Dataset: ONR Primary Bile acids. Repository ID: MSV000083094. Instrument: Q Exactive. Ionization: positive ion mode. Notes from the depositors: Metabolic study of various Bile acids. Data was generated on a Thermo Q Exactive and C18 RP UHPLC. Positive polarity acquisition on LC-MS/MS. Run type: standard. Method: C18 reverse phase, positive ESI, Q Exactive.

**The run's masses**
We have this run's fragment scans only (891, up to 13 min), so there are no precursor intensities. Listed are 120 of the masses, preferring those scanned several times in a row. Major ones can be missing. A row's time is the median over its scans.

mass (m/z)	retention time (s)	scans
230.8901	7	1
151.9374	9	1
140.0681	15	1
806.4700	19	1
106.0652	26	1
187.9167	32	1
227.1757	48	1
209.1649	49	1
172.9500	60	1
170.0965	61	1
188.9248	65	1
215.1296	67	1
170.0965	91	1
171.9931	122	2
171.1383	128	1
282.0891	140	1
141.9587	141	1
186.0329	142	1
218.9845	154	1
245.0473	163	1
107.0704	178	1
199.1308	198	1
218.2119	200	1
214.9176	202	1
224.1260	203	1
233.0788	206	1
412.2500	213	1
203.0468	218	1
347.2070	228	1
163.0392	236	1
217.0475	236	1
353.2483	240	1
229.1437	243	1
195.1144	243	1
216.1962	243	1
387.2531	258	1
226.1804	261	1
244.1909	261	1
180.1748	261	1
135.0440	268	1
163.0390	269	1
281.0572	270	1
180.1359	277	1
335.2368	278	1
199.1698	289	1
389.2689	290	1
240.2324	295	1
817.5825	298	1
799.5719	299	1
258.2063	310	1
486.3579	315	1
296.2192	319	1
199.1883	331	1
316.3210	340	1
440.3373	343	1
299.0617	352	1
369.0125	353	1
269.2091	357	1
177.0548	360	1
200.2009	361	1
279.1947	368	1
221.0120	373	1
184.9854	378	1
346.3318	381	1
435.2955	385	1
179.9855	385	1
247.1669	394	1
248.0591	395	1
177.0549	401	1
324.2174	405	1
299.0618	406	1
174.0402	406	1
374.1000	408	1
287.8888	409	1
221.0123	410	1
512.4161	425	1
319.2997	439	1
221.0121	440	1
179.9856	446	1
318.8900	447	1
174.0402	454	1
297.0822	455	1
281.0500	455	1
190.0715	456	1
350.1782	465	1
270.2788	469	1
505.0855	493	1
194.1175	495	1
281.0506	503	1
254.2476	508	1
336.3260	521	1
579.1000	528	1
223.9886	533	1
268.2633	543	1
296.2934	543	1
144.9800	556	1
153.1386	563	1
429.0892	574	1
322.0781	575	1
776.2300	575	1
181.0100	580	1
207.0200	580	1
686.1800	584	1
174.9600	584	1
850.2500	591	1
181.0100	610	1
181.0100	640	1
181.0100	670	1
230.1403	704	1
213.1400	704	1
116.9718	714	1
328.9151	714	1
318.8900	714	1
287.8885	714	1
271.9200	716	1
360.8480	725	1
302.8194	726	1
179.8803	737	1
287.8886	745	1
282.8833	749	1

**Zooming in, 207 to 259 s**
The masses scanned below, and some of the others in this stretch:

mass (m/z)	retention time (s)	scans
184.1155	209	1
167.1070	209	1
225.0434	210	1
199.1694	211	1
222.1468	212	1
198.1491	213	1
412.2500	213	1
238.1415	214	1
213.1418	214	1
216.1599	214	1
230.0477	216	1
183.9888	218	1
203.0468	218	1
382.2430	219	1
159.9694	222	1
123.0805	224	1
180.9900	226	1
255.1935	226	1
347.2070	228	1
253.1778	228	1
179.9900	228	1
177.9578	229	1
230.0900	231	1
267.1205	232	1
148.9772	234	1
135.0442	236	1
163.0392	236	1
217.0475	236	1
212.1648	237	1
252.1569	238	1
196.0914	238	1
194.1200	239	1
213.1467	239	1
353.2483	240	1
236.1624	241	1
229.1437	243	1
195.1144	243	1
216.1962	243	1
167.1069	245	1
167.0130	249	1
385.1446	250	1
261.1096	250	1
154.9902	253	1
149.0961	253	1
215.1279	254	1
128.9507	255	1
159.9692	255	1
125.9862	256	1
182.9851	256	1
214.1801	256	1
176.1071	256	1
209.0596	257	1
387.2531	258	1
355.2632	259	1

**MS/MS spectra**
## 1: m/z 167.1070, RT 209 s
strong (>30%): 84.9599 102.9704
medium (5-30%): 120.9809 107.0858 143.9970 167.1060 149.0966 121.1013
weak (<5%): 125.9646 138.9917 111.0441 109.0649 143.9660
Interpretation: Tentative composition C10H15O2+. Much of the strong signal is not assigned to this ion.

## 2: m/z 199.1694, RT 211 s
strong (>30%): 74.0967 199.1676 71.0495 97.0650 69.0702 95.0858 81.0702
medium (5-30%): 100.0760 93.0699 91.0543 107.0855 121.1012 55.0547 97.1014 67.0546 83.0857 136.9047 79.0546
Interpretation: No annotation.

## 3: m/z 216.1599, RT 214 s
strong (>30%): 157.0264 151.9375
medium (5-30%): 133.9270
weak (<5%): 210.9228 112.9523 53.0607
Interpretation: Tentative composition C11H22NO3+. Another ion of the same compound would help confirm this. Much of the strong signal is not assigned to this ion.

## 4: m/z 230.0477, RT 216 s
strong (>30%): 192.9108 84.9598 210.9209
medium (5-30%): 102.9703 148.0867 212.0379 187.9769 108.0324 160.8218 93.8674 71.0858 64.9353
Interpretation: Likely inorganic or metal-containing ion. Confidence 0.80.

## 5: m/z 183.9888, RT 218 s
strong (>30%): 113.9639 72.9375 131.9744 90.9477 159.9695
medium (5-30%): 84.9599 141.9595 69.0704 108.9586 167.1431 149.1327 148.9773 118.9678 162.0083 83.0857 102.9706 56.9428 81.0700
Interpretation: Likely inorganic or metal-containing ion. Confidence 0.80.

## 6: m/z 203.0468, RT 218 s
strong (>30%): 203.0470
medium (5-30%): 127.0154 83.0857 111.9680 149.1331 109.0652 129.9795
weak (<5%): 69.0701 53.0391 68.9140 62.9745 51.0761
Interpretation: Tentative formulas, best first: C8H12O4P+, score 0.51. Top candidate: [M+H]+ of C8H11O4P. Assuming C8H12O4P+: fragments: 127.0154 C2H8O4P+, 109.0652 C7H9O+, 83.0857 C6H11+, 69.0701 C5H9+, 53.0391 C4H5+.

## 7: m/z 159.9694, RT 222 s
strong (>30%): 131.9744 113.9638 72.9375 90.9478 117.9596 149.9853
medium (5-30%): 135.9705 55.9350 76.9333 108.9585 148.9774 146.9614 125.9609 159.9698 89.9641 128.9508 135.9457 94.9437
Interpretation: Likely inorganic or metal-containing ion. Confidence 0.80.

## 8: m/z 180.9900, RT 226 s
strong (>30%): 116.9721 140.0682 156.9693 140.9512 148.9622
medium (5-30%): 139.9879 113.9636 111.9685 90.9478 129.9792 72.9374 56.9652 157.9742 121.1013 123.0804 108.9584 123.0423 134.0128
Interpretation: Likely inorganic or metal-containing ion. Confidence 0.80.

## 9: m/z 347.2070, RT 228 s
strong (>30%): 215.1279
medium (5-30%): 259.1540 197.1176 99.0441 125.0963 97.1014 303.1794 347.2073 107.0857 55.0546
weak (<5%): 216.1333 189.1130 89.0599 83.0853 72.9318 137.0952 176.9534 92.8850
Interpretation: Likely formula C17H30O7 ([M+H]+, ion C17H31O7+). Confidence 0.86.
Structure candidates, most likely first:
1,4,7,10,13-pentaoxacyclodocosane-14,22-dione, O=C1CCCCCCCC(=O)OCCOCCOCCOCCO1 as [M+H]+ 48%
bis[2-(2-hydroxyethoxy)ethyl] nonanedioate, O=C(CCCCCCCC(=O)OCCOCCO)OCCOCCO as [M+H-H2O]+ 10%
other 42%
Peak assignments:
55.0546 C4H7+
83.0853 C6H11+
89.0599 C4H9O2+
97.1014 C7H13+
99.0441 C5H7O2+
107.0857 C8H11+
125.0963 C8H13O+
189.1130 C9H17O4+
197.1176 C11H17O3+
215.1279 C11H19O4+
259.1540 C13H23O5+ loss of C4H8O2
347.2073 C17H31O7+ precursor

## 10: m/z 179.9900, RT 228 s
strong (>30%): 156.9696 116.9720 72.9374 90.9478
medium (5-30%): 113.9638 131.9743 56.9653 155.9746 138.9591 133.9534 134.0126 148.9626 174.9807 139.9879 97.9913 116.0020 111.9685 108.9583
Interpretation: Likely inorganic or metal-containing ion. Confidence 0.80.

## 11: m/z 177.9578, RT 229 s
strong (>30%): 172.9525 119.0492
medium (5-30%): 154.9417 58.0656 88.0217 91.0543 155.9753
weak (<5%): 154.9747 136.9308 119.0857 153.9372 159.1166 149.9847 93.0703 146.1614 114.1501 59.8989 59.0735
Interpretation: Not annotated.

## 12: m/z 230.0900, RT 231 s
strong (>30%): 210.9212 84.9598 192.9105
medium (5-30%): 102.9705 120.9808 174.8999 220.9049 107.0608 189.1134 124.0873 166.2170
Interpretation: Unassigned.

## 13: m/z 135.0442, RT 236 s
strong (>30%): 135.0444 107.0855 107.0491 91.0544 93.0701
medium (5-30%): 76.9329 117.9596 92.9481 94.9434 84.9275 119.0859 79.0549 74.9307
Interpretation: The ion is C8H7O2+.

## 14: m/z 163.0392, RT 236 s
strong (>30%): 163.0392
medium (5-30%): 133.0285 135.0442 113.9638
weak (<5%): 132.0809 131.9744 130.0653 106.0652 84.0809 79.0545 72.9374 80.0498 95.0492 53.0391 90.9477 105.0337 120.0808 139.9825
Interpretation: Losses from the precursor: CO to 135.0442, CH2O to 133.0285.

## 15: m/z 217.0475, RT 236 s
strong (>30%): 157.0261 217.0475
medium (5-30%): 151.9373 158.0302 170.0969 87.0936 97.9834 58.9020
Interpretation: Losses from the precursor: C2H4O2 to 157.0261. Tentative formulas, best first: C5H14O7P+, score 0.22.

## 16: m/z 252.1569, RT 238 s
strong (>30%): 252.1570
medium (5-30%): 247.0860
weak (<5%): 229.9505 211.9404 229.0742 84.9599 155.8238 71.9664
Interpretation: Tentative composition C12H23NNaO3+. Another ion of the same compound would help confirm this.

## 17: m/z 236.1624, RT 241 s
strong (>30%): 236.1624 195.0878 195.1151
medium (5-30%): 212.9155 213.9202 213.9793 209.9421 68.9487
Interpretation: Tentative composition C12H23NNaO2+. Another ion of the same compound would help confirm this.

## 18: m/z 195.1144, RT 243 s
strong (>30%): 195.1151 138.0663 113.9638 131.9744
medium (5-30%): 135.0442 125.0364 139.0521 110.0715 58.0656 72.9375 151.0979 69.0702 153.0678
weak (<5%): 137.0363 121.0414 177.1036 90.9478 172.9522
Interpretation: Tentative composition C8H20O3P+. This spectrum alone may not be enough to confirm it.

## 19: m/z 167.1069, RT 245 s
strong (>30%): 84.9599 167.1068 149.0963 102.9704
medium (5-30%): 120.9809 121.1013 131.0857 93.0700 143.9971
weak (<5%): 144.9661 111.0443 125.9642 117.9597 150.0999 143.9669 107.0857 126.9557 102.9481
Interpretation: Tentative composition C10H15O2+. Another ion of the same compound would help confirm this. Much of the strong signal is not assigned to this ion.

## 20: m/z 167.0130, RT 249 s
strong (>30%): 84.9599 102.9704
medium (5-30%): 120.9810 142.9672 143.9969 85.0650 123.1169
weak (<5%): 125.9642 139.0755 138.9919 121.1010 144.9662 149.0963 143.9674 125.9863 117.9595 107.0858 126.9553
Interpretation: Likely inorganic or metal-containing ion. Confidence 0.80.

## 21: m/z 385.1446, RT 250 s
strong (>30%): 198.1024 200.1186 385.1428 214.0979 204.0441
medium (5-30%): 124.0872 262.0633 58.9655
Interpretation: Likely formula C18H20N6O2S ([M+H]+, ion C18H21N6O2S+). Confidence 0.98. Class: Benzene and substituted derivatives.
Structure candidates for C18H20N6O2S [M+H]+, most likely first:
Cc1cc(C)nc(Nc2ccc(S(=O)(=O)Nc3nc(C)cc(C)n3)cc2)n1 (in silico) 23%
other 77%
Peak assignments:
124.0872 C6H10N3+
200.1186 C12H14N3+
214.0979 C12H12N3O+
385.1428 C18H21N6O2S+ precursor

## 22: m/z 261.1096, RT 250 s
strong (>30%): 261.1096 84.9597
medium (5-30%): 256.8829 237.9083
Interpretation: Likely inorganic or metal-containing ion. Confidence 0.80.

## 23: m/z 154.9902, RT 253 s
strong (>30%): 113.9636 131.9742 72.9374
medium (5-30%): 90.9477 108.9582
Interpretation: Likely inorganic or metal-containing ion. Confidence 0.80.

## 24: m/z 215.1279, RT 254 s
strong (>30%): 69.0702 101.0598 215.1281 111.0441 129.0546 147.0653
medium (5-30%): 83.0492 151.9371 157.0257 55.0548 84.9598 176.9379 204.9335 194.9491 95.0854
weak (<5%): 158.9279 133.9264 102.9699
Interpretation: Likely formula C11H18O4 ([M+H]+, ion C11H19O4+). Confidence 0.86.
Structure candidates for C11H18O4 [M+H]+, most likely first:
3,3-dimethyl-1,5-dioxacycloundecane-6,11-dione, CC1(C)COC(=O)CCCCC(=O)OC1 18%
1,7-dioxacyclotridecane-8,13-dione, O=C1CCCCC(=O)OCCCCCO1 15%
other 67%
Peak assignments:
55.0548 C4H7+
69.0702 C5H9+
83.0492 C5H7O+
95.0854 C7H11+
101.0598 C5H9O2+
111.0441 C6H7O2+
129.0546 C6H9O3+ loss of C5H10O
147.0653 C6H11O4+ loss of C5H8
215.1281 C11H19O4+ precursor

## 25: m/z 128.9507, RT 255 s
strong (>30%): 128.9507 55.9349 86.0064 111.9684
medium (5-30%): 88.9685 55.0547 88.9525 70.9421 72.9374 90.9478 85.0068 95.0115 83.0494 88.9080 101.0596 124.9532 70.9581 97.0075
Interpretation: Likely inorganic or metal-containing ion. Confidence 0.80.

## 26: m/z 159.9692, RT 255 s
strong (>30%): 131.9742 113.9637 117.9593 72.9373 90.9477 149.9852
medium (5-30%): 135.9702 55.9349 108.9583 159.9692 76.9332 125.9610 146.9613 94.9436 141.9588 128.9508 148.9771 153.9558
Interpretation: Likely inorganic or metal-containing ion. Confidence 0.80.

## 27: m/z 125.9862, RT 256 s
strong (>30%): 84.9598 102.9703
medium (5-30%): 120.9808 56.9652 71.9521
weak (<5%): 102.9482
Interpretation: Reads as calcium adduct ion (CaC3H4NO2+). Confidence 0.65.

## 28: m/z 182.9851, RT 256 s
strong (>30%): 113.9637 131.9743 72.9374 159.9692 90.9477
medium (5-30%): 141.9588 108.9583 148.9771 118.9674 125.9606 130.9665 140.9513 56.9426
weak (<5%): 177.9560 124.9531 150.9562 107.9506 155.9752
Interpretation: Likely inorganic or metal-containing ion. Confidence 0.80.

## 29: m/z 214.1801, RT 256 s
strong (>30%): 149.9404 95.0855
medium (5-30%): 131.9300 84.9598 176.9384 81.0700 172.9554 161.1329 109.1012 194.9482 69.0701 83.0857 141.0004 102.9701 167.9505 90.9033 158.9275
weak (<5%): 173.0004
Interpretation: Likely formula C12H20O2 ([M+NH4]+, ion C12H24NO2+). Much of the strong signal is not assigned to this ion.

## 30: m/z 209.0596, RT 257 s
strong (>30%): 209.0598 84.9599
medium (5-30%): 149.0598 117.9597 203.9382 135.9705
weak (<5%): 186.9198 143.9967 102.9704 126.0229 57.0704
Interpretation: Reads as calcium adduct ion (CaC8H13N2O2+). Confidence 0.55.

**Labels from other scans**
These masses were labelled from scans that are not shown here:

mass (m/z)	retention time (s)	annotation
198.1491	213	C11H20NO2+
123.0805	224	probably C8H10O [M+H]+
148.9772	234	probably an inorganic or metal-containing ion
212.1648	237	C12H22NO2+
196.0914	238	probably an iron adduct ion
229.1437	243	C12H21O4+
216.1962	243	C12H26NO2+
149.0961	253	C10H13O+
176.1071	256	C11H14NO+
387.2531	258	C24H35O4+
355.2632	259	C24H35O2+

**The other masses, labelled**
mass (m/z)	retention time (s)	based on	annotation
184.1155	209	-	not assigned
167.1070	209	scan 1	tentatively C10H15O2+ (the spectrum may be mixed)
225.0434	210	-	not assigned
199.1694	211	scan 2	not assigned
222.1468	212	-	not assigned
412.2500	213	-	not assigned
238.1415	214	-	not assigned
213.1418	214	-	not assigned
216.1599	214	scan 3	tentatively C11H22NO3+ (the spectrum may be mixed)
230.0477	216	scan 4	probably an inorganic or metal-containing ion
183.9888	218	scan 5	probably an inorganic or metal-containing ion
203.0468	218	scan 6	not assigned
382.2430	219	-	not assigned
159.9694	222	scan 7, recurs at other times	probably an inorganic or metal-containing ion (perhaps background, or a peak's tail)
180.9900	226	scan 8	probably an inorganic or metal-containing ion
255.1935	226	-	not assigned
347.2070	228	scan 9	probably C17H30O7 [M+H]+
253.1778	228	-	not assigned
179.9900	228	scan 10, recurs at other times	probably an inorganic or metal-containing ion (perhaps background, or a peak's tail)
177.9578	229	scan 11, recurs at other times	not assigned (perhaps background, or a peak's tail)
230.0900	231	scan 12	not assigned
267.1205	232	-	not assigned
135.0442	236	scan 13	probably C8H7O2+
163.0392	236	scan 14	not assigned
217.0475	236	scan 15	not assigned
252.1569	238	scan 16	tentatively C12H23NNaO3+
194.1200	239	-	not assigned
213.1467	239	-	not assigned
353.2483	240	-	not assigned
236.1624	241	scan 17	tentatively C12H23NNaO2+
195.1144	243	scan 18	tentatively C8H20O3P+
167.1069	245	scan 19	tentatively C10H15O2+ (the spectrum may be mixed)
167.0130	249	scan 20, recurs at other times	probably an inorganic or metal-containing ion (perhaps background, or a peak's tail)
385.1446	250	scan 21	probably C18H20N6O2S [M+H]+
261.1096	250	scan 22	probably an inorganic or metal-containing ion
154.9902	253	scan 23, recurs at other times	probably an inorganic or metal-containing ion (perhaps background, or a peak's tail)
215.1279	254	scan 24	probably C11H18O4 [M+H]+
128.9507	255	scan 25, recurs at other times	probably an inorganic or metal-containing ion (perhaps background, or a peak's tail)
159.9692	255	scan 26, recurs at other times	probably an inorganic or metal-containing ion (perhaps background, or a peak's tail)
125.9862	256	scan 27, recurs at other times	probably a calcium adduct ion (perhaps background, or a peak's tail)
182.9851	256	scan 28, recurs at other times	probably an inorganic or metal-containing ion (perhaps background, or a peak's tail)
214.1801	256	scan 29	probably C12H20O2 [M+NH4]+ (the spectrum may be mixed)
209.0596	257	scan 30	probably a calcium adduct ion